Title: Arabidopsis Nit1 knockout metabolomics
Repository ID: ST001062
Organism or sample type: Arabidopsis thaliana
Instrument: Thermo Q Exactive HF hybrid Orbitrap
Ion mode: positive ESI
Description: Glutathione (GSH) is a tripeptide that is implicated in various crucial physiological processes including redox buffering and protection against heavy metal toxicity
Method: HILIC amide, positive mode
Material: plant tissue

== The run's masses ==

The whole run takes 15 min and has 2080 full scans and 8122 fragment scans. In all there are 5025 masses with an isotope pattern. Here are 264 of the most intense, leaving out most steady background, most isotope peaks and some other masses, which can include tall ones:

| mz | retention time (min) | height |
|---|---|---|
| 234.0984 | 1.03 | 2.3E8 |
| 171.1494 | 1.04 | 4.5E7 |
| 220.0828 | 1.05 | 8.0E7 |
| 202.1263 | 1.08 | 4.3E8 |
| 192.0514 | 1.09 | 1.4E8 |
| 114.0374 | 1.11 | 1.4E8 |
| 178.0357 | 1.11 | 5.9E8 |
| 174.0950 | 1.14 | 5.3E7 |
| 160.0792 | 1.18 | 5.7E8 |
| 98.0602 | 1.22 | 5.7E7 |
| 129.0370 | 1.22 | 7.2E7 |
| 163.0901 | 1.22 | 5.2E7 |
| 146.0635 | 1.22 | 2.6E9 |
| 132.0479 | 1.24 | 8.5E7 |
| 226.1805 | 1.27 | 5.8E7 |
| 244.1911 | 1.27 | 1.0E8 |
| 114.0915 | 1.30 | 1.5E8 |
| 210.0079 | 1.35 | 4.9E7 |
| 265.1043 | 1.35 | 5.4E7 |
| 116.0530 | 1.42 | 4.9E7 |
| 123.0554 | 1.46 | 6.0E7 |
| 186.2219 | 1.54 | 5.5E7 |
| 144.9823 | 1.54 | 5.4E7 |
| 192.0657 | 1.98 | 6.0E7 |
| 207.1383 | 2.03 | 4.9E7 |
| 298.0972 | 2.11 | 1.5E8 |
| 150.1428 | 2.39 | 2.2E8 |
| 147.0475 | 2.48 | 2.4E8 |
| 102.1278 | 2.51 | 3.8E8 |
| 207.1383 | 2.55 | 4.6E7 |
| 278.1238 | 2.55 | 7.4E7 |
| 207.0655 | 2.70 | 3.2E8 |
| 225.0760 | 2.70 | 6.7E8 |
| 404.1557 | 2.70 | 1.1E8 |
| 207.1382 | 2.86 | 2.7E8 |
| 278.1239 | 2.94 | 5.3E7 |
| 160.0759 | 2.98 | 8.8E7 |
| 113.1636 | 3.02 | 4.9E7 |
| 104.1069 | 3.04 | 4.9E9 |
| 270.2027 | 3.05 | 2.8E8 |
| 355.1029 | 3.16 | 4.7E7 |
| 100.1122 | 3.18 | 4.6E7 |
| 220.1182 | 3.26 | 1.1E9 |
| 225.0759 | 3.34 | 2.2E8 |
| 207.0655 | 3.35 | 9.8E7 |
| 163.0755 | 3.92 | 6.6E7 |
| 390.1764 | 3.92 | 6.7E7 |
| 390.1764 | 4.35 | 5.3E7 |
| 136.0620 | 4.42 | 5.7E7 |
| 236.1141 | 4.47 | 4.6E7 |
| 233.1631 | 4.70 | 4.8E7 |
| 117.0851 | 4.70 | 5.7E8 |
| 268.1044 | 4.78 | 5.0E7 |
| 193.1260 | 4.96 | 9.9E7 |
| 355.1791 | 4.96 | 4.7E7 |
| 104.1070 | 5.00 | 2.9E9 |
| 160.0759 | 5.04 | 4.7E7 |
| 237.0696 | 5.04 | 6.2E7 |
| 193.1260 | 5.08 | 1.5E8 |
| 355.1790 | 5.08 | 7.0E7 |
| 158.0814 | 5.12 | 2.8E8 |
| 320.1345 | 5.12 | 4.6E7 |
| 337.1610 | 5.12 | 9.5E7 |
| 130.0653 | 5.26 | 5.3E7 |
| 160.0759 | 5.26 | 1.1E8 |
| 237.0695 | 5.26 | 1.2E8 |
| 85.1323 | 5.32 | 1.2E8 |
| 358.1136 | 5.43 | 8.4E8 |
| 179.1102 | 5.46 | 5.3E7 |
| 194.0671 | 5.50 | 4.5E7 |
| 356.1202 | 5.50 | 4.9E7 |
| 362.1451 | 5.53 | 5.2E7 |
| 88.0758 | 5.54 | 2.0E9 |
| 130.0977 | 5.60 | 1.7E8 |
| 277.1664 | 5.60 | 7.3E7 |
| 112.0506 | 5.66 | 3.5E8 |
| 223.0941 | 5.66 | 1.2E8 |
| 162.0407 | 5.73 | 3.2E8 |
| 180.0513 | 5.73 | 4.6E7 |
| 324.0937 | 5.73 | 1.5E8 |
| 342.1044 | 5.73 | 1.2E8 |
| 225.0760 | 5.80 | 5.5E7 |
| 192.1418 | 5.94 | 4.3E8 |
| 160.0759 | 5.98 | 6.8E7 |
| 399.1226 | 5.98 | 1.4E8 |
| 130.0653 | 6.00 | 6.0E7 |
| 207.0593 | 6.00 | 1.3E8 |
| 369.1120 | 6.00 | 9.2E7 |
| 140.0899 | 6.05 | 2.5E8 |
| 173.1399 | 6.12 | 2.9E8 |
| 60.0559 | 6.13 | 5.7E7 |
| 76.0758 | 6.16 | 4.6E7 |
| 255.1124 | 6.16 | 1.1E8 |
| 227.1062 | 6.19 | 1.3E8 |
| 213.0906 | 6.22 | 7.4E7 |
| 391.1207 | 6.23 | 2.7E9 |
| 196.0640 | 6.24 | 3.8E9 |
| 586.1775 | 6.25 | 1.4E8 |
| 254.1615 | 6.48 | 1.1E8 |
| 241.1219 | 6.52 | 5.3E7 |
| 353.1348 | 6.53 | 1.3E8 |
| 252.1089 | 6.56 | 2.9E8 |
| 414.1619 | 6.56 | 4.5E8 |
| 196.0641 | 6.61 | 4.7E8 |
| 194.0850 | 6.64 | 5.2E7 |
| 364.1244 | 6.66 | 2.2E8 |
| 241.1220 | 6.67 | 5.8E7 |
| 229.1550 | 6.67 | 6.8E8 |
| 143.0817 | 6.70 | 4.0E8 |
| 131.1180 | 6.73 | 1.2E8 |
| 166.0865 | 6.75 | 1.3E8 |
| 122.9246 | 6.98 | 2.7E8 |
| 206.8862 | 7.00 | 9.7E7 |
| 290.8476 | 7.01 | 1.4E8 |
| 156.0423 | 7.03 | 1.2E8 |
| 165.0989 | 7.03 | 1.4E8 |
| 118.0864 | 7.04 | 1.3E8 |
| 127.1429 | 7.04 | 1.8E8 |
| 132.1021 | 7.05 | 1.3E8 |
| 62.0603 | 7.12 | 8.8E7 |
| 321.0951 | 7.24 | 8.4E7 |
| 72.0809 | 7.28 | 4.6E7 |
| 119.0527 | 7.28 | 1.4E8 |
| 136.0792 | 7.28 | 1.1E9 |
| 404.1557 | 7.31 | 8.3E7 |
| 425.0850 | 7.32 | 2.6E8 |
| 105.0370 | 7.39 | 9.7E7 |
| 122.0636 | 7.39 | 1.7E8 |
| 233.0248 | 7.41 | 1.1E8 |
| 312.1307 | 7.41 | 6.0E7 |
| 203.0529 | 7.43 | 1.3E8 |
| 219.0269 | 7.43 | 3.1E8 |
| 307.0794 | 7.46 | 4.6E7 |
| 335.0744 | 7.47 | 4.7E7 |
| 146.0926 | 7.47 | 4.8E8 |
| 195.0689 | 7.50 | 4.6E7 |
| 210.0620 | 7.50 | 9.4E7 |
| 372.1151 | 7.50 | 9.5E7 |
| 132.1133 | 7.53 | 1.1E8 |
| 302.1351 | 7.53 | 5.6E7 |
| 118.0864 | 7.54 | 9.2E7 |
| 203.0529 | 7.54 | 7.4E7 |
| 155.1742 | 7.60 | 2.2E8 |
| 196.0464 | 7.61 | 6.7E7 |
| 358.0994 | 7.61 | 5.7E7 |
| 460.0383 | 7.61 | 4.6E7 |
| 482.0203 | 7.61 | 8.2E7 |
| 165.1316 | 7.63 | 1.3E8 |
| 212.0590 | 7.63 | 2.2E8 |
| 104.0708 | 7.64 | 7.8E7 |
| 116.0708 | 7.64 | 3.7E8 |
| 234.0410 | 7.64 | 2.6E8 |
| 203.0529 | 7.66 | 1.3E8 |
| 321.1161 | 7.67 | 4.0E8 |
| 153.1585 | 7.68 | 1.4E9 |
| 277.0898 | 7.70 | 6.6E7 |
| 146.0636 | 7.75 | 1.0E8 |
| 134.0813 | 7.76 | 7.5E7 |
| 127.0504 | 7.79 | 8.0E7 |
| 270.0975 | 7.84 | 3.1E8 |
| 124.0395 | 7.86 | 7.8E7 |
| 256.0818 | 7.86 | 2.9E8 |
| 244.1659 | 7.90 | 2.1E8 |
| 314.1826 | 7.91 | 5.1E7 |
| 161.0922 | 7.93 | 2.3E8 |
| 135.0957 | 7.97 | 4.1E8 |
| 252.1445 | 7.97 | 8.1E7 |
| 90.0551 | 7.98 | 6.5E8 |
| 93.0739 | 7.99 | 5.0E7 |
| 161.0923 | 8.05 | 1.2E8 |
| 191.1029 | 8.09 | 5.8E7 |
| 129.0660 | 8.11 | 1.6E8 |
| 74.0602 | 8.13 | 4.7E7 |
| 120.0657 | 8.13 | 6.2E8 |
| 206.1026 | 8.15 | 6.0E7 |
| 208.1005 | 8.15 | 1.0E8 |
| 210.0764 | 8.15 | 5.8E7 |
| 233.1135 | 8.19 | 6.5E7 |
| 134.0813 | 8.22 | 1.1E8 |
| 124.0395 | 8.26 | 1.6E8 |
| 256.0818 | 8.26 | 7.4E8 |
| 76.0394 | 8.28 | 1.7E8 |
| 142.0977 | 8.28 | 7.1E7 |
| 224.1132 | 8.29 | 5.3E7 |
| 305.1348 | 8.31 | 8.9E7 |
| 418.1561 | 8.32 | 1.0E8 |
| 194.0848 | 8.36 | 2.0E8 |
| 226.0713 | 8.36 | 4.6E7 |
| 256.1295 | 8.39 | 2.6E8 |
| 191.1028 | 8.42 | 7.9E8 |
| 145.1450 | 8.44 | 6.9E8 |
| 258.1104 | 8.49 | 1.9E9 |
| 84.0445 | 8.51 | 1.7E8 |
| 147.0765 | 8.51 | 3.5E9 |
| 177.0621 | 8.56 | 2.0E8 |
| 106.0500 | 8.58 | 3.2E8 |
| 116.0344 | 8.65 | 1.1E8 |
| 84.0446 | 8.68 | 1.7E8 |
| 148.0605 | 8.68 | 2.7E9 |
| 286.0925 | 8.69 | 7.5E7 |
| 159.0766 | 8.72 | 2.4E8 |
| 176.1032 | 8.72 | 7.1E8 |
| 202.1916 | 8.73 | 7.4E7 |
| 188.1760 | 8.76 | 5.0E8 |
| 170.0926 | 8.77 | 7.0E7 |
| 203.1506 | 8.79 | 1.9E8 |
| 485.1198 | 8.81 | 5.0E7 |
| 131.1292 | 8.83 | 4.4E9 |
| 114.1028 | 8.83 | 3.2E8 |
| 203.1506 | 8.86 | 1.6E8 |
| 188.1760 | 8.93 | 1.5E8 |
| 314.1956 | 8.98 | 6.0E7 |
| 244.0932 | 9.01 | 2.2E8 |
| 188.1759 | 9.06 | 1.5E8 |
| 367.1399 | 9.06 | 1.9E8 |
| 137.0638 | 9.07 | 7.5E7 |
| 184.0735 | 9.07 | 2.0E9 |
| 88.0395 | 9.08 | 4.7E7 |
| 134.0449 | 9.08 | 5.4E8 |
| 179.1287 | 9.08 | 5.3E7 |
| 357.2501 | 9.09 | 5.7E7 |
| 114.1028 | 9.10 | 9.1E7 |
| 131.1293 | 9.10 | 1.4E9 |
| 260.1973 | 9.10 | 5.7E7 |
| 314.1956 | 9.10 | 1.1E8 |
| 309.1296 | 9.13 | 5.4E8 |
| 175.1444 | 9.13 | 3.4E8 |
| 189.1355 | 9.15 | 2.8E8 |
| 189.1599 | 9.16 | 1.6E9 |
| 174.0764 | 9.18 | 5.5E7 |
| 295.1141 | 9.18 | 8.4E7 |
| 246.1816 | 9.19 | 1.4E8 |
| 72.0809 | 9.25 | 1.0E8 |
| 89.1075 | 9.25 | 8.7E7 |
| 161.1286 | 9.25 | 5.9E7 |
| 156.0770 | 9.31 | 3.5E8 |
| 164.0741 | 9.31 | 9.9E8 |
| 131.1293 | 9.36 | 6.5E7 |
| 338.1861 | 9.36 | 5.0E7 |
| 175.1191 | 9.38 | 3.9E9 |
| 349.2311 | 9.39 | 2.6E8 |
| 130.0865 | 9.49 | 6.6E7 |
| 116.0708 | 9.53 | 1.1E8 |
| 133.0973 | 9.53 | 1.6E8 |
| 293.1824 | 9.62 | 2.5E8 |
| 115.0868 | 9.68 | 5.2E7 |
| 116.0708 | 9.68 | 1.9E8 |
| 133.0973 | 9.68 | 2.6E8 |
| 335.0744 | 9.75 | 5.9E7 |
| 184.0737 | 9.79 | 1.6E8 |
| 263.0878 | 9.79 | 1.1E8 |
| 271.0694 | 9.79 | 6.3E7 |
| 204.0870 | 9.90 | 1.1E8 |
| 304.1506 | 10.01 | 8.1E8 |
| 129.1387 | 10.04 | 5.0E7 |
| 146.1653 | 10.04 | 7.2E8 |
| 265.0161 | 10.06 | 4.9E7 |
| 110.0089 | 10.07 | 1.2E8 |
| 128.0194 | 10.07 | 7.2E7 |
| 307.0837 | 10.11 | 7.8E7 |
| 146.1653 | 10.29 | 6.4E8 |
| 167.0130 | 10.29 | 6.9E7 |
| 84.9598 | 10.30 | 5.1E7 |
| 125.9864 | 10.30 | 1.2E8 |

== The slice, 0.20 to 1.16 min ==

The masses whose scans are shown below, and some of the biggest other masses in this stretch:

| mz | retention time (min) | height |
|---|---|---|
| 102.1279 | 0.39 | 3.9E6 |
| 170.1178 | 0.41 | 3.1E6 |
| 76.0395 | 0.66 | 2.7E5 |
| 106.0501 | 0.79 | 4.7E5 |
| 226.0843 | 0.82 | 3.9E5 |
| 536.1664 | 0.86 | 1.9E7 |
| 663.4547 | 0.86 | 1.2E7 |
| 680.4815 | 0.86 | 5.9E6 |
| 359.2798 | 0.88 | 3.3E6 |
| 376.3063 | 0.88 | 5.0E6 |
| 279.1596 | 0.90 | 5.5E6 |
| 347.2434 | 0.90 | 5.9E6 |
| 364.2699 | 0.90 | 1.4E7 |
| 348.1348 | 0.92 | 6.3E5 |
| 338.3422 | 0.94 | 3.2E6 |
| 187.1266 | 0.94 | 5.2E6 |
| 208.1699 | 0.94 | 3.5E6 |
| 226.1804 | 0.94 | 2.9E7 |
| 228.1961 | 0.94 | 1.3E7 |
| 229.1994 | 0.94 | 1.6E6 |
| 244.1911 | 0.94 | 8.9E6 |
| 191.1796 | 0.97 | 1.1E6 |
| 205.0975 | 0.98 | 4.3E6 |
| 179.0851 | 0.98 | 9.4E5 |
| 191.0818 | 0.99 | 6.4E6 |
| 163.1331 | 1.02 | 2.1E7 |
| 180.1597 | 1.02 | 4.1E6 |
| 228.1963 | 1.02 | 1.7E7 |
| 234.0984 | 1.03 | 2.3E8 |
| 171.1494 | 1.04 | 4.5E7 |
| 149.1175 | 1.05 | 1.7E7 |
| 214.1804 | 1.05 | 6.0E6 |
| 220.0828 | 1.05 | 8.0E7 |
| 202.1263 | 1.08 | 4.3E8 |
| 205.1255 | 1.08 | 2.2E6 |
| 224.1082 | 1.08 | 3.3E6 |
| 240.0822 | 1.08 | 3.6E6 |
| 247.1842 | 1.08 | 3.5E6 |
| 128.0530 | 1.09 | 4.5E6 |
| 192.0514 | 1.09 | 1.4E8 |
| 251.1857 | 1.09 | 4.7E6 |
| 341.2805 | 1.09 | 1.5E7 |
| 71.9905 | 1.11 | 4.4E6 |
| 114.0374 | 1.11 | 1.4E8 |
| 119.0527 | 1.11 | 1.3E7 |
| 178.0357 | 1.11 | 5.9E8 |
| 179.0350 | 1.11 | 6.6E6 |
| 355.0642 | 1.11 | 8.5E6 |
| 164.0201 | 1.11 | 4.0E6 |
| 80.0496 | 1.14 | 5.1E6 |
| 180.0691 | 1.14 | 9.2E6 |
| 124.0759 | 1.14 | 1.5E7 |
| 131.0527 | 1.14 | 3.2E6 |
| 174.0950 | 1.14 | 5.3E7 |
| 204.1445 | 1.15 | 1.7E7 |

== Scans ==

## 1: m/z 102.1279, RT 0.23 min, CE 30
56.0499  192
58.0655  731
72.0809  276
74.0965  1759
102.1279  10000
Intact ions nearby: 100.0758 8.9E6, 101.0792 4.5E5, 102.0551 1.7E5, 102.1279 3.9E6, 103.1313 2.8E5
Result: Likely formula C6H15N ([M+H]+, ion C6H16N+). Estimated probability 0.92. Likely class: Organonitrogen compounds.
Ranked candidates for C6H15N [M+H]+: 45% Triethylamine, CCN(CC)CC; 55% something else
Peak assignments: 58.0655 C3H8N+; 72.0809 C4H10N+; 74.0965 C4H12N+; 102.1279 C6H16N+ (precursor)

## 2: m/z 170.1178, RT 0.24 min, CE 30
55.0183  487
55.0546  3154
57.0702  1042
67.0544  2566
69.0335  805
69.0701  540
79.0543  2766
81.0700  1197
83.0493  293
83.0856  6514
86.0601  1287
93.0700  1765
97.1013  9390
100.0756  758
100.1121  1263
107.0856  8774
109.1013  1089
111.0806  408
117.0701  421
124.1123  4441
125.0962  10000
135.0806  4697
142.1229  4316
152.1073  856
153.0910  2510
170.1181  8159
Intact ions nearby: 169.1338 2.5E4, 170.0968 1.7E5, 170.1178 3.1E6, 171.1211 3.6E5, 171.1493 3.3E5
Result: Ion formula C9H16NO2+; adduct and structure open. Estimated probability 1.00.
Peak assignments: 55.0183 C3H3O+; 55.0546 C4H7+; 57.0702 C4H9+; 67.0544 C5H7+; 69.0335 C4H5O+; 69.0701 C5H9+; 79.0543 C6H7+; 81.0700 C6H9+; 83.0856 C6H11+; 86.0601 C4H8NO+; 93.0700 C7H9+; 97.1013 C7H13+; 100.0756 C5H10NO+; 100.1121 C6H14N+; 107.0856 C8H11+; 109.1013 C8H13+; 111.0806 C7H11O+; 117.0701 C9H9+; 124.1123 C8H14N+; 125.0962 C8H13O+; 135.0806 C9H11O+; 142.1229 C8H16NO+; 152.1073 C9H14NO+; 153.0910 C9H13O2+; 170.1181 C9H16NO2+ (precursor)

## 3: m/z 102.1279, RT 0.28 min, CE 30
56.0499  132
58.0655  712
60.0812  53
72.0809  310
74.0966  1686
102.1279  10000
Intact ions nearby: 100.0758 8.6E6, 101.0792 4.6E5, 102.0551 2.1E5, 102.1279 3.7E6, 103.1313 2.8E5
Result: Likely formula C6H15N ([M+H]+, ion C6H16N+). Estimated probability 0.92. Likely class: Organonitrogen compounds.
Ranked candidates for C6H15N [M+H]+: 45% Triethylamine, CCN(CC)CC; 55% something else
Peak assignments: 58.0655 C3H8N+; 72.0809 C4H10N+; 74.0966 C4H12N+; 102.1279 C6H16N+ (precursor)

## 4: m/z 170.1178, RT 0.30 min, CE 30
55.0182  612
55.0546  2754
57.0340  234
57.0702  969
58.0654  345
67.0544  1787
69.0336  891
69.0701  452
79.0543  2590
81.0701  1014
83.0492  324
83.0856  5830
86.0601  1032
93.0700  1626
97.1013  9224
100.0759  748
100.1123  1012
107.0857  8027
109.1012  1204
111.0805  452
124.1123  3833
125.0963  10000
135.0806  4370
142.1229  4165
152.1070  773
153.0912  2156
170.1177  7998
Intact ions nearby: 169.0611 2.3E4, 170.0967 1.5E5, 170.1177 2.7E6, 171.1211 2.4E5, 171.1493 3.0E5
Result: Ion formula C9H16NO2+; adduct and structure open. Estimated probability 1.00.
Peak assignments: 55.0182 C3H3O+; 55.0546 C4H7+; 57.0702 C4H9+; 67.0544 C5H7+; 69.0336 C4H5O+; 69.0701 C5H9+; 79.0543 C6H7+; 81.0701 C6H9+; 83.0856 C6H11+; 86.0601 C4H8NO+; 93.0700 C7H9+; 97.1013 C7H13+; 100.0759 C5H10NO+; 100.1123 C6H14N+; 107.0857 C8H11+; 109.1012 C8H13+; 111.0805 C7H11O+; 124.1123 C8H14N+; 125.0963 C8H13O+; 135.0806 C9H11O+; 142.1229 C8H16NO+; 152.1070 C9H14NO+; 153.0912 C9H13O2+; 170.1177 C9H16NO2+ (precursor)

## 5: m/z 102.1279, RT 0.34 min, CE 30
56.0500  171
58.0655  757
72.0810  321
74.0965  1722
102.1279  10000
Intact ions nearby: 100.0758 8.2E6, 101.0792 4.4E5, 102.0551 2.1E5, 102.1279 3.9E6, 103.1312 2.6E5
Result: Likely formula C6H15N ([M+H]+, ion C6H16N+). Estimated probability 0.92. Likely class: Organonitrogen compounds.
Ranked candidates for C6H15N [M+H]+: 45% Triethylamine, CCN(CC)CC; 55% something else
Peak assignments: 58.0655 C3H8N+; 72.0810 C4H10N+; 74.0965 C4H12N+; 102.1279 C6H16N+ (precursor)

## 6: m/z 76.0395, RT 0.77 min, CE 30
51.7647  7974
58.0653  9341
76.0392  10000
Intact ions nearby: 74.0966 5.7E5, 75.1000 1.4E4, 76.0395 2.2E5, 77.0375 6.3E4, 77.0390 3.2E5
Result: Ion formula probably C2H6NO2+. This scan alone may not settle the call. Some main peaks are unassigned, so the spectrum may be mixed.

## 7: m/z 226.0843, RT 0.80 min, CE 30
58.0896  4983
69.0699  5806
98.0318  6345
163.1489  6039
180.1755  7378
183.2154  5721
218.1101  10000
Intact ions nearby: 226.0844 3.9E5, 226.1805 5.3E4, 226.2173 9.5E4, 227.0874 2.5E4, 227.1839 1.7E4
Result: Ion formula C9H17KNO3+; adduct and structure open. This ion alone may not settle the call.

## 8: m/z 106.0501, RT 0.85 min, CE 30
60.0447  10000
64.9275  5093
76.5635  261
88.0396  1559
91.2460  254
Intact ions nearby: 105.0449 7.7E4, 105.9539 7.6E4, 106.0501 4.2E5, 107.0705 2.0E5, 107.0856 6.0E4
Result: Likely formula C3H7NO3 ([M+H]+, ion C3H8NO3+). Estimated probability 0.98. Likely class: Carboxylic acids and derivatives.
Ranked candidates for C3H7NO3 [M+H]+: 41% SERINE, NC(CO)C(=O)O; 59% something else
Peak assignments: 60.0447 C2H6NO+; 88.0396 C3H6NO2+

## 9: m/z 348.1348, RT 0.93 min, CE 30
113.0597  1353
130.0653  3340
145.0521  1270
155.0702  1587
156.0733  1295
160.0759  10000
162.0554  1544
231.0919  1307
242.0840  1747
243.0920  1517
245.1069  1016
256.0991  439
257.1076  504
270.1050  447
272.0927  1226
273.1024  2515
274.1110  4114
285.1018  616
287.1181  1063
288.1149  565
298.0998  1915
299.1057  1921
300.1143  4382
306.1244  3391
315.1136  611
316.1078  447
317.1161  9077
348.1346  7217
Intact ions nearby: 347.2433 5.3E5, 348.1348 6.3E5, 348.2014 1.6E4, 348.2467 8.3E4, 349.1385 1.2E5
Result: Mass differences fit C2H2O to 306.1244, C2H5NO2 to 273.1024. Tentative formulas, best first: C20H18N3O3+, score 0.88. If right, neutral C20H17N3O3, [M+H]+. If C20H18N3O3+: assigned ions: 316.1078 C19H14N3O2+, 306.1244 C18H16N3O2+, 300.1143 C19H14N3O+, 287.1181 C19H15N2O+, 285.1018 C19H13N2O+, 273.1024 C18H13N2O+, 257.1076 C18H13N2+, 245.1069 C17H13N2+, 243.0920 C17H11N2+, 231.0919 C16H11N2+, 162.0554 C9H8NO2+, 160.0759 C10H10NO+, 155.0702 C8H11O3+, 130.0653 C9H8N+, 113.0597 C6H9O2+. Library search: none.

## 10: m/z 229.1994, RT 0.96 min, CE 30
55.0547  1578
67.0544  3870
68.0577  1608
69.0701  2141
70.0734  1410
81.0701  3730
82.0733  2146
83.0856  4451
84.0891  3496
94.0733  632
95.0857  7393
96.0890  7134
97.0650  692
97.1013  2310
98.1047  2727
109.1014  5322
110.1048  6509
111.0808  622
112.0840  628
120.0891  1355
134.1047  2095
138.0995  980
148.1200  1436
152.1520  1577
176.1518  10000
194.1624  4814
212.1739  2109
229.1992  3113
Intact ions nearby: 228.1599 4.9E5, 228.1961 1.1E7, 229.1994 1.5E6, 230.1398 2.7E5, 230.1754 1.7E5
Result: Ion formula C13H26NO2+; adduct and structure open. What was isolated is the M+1 isotope of that ion.

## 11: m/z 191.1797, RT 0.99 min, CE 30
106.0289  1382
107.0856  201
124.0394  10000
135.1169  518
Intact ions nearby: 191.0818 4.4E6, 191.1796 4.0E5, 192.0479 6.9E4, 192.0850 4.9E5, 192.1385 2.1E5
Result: Ion formula C14H23+; adduct and structure open. This scan alone may not settle the call. The spectrum may be mixed.

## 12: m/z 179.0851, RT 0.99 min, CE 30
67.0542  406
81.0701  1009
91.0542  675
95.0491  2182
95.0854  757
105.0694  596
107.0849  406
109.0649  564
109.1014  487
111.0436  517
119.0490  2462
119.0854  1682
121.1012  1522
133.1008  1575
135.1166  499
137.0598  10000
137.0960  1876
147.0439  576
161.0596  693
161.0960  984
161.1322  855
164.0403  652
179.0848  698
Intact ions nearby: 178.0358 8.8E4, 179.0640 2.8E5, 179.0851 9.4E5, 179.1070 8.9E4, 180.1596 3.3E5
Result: Small ions: 91.0542 C7H7+. Formula: undetermined. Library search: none.

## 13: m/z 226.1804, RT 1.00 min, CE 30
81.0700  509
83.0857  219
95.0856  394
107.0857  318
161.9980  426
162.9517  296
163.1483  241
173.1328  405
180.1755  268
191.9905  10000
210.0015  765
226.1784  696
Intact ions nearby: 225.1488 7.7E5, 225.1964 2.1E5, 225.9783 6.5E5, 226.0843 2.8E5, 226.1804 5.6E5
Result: Ion formula C13H24NO2+; adduct and structure open. This scan alone may not settle the call. Some main peaks are unassigned, so the spectrum may be mixed. The spectrum may be mixed.

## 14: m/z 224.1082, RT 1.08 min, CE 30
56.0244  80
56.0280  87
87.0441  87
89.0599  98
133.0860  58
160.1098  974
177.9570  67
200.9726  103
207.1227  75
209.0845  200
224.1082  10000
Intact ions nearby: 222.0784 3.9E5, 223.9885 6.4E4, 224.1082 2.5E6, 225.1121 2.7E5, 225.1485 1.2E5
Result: Tentatively 9-methanesulfinylnonanenitrile, C[S+]([O-])CCCCCCCCC#N (C10H19NOS, [M+Na]+). Estimated probability 0.65.
Ranked candidates for C10H19NOS [M+Na]+: 65% 9-methanesulfinylnonanenitrile, C[S+]([O-])CCCCCCCCC#N; 35% something else
Peak assignments: 160.1098 C9H15NNa+; 224.1082 C10H19NNaOS+ (precursor)

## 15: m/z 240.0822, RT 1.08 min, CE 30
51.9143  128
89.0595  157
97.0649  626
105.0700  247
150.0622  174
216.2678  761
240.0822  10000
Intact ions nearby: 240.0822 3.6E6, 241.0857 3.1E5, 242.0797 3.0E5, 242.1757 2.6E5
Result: Comes out with scan 14, and the two masses fit one molecule, C10H19NOS, as [M+Na]+ there and [M+K]+ here. So this ion is probably C10H19KNOS+.

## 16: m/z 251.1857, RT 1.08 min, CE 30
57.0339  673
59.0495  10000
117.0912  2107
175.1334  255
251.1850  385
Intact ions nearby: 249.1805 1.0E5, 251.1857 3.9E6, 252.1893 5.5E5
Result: Tentatively Tetrapropylene glycol, CC(O)COC(C)COC(C)COC(C)CO (C12H26O5, [M+H]+). Estimated probability 0.54. Likely class: Organooxygen compounds.
Ranked candidates for C12H26O5 [M+H]+: 54% Tetrapropylene glycol, CC(O)COC(C)COC(C)COC(C)CO; 7% CC(O)COCC(C)OC(C)COCC(C)O; 6% 1-[2-[2-(2-hydroxypropoxy)propoxy]propoxy]propan-2-ol, CC(O)COCC(C)OCC(C)OCC(C)O; 4% 3-[3-[3-(3-hydroxypropoxy)propoxy]propoxy]propan-1-ol, OCCCOCCCOCCCOCCCO; 29% something else
Peak assignments: 57.0339 C3H5O+; 59.0495 C3H7O+; 117.0912 C6H13O2+; 251.1850 C12H27O5+ (precursor)

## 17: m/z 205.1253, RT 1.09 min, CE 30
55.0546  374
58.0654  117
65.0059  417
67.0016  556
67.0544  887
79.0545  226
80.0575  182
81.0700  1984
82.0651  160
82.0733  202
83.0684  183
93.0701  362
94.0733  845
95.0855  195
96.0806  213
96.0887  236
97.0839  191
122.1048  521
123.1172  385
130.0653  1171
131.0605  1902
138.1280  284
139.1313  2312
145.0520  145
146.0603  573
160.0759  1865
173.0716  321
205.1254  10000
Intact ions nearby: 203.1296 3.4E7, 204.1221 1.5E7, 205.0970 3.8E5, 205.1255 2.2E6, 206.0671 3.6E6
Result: Ion formula probably C10H21O2S+. This ion alone may not settle the call.

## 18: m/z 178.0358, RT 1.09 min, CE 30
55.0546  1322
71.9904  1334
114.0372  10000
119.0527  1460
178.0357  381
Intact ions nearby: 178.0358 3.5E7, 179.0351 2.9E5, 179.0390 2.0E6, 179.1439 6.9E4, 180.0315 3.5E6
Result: sulforaphane, C6H11NOS2, [M+H]+, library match (level 2). SMILES CS(=O)CCCCN=C=S No standard was run, so an isomer is possible. (Organosulfur compounds / Sulfoxides).
Peak assignments: 55.0546 C4H7+; 71.9904 C2H2NS+; 114.0372 C5H8NS+ from *CCCCN=C=S; 119.0527 C5H11OS+ from *CCCCS(C)=O; 178.0357 C6H12NOS2+ (precursor)

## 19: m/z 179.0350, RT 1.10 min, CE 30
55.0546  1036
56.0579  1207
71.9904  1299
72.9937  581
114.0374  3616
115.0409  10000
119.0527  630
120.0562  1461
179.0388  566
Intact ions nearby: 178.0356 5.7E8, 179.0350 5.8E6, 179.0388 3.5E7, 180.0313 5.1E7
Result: Formula: undetermined. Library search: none. The spectrum may be mixed.

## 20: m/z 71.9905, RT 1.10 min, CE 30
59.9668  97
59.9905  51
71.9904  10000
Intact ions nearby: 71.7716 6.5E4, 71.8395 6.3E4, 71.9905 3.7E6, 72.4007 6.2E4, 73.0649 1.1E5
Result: Elutes with scan 18, whose fragments include this mass, so it may be a piece formed before the scan. Without that clue: Ion formula C2H2NS+; adduct and structure open. May be an in-source fragment.

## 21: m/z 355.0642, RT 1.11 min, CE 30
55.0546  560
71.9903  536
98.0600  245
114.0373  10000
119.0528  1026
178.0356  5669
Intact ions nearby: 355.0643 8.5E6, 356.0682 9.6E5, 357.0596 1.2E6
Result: Appears at about the same time as scan 18, and together they fit one molecule, C6H11NOS2, as [M+H]+ there and [2M+H]+ here. Going by this scan only: The ion at 178.0356 would be the monomer if this is a proton-bound dimer. Small ions: 55.0546 C4H7+. Tentative formulas, best first: C11H19N2O7S2+, score 0.15. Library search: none.

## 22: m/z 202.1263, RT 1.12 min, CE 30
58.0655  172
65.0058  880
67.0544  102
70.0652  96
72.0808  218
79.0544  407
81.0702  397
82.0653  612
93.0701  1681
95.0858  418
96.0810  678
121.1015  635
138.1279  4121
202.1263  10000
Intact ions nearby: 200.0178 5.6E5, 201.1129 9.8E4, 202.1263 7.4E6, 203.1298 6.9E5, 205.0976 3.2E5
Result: Comes out with scan 14, and together they fit one molecule, C10H19NOS, as [M+Na]+ there and [M+H]+ here. C10H19NOS, seen as [M+H]+. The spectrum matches 9-methanesulfinylnonanenitrile, CS(=O)CCCCCCCCC#N (MSI level 2). No standard was run, so an isomer is possible. Belongs to Organosulfur compounds > Sulfoxides.
Peak assignments: 79.0544 C6H7+; 81.0702 C6H9+; 82.0653 C5H8N+ from *CCCCC#N; 93.0701 C7H9+; 95.0858 C7H11+; 96.0810 C6H10N+ from *CCCCCC#N; 121.1015 C9H13+; 138.1279 C9H16N+ from *CCCCCCCCC#N; 202.1263 C10H20NOS+ (precursor)

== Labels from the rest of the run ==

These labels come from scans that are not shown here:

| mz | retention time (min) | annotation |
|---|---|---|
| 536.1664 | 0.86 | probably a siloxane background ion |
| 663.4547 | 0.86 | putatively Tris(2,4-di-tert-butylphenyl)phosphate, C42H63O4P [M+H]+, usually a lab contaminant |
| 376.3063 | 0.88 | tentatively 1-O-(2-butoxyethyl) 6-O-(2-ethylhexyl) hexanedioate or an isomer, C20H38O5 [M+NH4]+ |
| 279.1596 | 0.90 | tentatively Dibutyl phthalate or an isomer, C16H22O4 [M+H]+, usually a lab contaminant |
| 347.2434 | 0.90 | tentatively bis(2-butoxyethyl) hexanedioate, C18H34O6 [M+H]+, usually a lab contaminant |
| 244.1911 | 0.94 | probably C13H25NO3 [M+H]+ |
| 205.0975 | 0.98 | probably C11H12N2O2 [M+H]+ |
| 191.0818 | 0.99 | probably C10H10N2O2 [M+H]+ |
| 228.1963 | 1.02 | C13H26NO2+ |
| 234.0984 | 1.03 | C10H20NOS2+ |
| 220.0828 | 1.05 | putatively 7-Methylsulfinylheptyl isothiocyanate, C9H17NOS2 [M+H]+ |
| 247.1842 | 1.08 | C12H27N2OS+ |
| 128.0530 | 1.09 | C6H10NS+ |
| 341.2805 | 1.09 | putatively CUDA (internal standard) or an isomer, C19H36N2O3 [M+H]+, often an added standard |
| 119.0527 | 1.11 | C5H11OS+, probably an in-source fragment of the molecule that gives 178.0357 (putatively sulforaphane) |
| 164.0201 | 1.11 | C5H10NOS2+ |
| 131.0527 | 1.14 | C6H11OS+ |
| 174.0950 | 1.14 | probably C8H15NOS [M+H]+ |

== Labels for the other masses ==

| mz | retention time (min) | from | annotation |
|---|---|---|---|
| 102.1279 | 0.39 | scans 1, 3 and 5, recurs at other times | probably C6H15N [M+H]+ (perhaps background, or a peak's tail) |
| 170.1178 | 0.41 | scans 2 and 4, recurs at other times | C9H16NO2+ (perhaps background, or a peak's tail) |
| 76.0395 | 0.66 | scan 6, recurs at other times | tentatively C2H6NO2+ (the spectrum may be mixed) (perhaps background, or a peak's tail) |
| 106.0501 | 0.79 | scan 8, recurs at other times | probably C3H7NO3 [M+H]+ (perhaps background, or a peak's tail) |
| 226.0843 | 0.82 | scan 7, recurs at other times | probably C9H17KNO3+ (perhaps background, or a peak's tail) |
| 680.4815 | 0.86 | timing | probably [M+NH4]+ of the molecule that gives 663.4547 (putatively Tris(2,4-di-tert-butylphenyl)phosphate), usually a lab contaminant |
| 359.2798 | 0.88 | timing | probably [M+H]+ of the molecule that gives 376.3063 (C20H38O5) |
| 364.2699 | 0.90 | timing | probably [M+NH4]+ of the molecule that gives 347.2434 (tentatively bis(2-butoxyethyl) hexanedioate), usually a lab contaminant |
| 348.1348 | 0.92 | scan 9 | not assigned |
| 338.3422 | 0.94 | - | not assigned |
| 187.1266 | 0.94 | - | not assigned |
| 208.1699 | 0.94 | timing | probably [M+H-2H2O]+ of the molecule that gives 244.1911 (C13H25NO3) |
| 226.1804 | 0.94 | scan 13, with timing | probably [M+H-H2O]+ of the molecule that gives 244.1911 (C13H25NO3) |
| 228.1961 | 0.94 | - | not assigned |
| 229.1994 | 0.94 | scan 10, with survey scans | probably an isotope peak of 228.1961 |
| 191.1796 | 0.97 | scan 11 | probably C14H23+ (the spectrum may be mixed) |
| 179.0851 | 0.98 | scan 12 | not assigned |
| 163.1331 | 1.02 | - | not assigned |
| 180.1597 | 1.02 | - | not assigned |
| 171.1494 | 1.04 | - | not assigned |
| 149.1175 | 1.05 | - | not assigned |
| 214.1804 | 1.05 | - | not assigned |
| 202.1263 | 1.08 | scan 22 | putatively 9-methanesulfinylnonanenitrile, C10H19NOS [M+H]+ |
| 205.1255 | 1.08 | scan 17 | tentatively C10H21O2S+ |
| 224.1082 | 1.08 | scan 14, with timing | probably [M+Na]+ of the molecule that gives 202.1263 (putatively 9-methanesulfinylnonanenitrile) |
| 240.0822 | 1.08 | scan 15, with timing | probably [M+K]+ of the molecule that gives 202.1263 (putatively 9-methanesulfinylnonanenitrile) |
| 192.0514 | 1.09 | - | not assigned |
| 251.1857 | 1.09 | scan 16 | tentatively Tetrapropylene glycol, C12H26O5 [M+H]+, usually a lab contaminant |
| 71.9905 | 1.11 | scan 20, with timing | C2H2NS+, probably an in-source fragment of the molecule that gives 178.0357 (putatively sulforaphane) |
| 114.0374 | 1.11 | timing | probably an in-source fragment of the molecule that gives 178.0357 (putatively sulforaphane) |
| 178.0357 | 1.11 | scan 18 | putatively sulforaphane, C6H11NOS2 [M+H]+ |
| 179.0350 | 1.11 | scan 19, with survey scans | probably an isotope peak of 178.0357 |
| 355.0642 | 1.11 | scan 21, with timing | probably [2M+H]+ of the molecule that gives 178.0357 (putatively sulforaphane) |
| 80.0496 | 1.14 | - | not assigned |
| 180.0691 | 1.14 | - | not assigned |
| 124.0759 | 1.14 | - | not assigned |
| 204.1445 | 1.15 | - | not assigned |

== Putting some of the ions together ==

- At 0.86 min, 2 masses probably come from one molecule, putatively Tris(2,4-di-tert-butylphenyl)phosphate (C42H63O4P), usually a lab contaminant: 663.4547 [M+H]+ and 680.4815 [M+NH4]+.
- At 0.88 min, 2 masses probably come from one molecule, tentatively 1-O-(2-butoxyethyl) 6-O-(2-ethylhexyl) hexanedioate or an isomer (C20H38O5): 376.3063 [M+NH4]+ and 359.2798 [M+H]+.
- At 0.90 min, 2 masses probably come from one molecule, tentatively bis(2-butoxyethyl) hexanedioate (C18H34O6), usually a lab contaminant: 347.2434 [M+H]+ and 364.2699 [M+NH4]+.
- At 0.94 min, 3 masses probably come from one molecule, C13H25NO3: 244.1911 [M+H]+, 226.1804 [M+H-H2O]+ and 208.1699 [M+H-2H2O]+.
- At 1.08 min, 3 masses probably come from one molecule, putatively 9-methanesulfinylnonanenitrile (C10H19NOS): 202.1263 [M+H]+, 224.1082 [M+Na]+ and 240.0822 [M+K]+.
- At 1.11 min, 5 masses probably come from one molecule, putatively sulforaphane (C6H11NOS2): 178.0357 [M+H]+, 355.0642 [2M+H]+, 71.9905 fragment, 114.0374 fragment and 119.0527 fragment.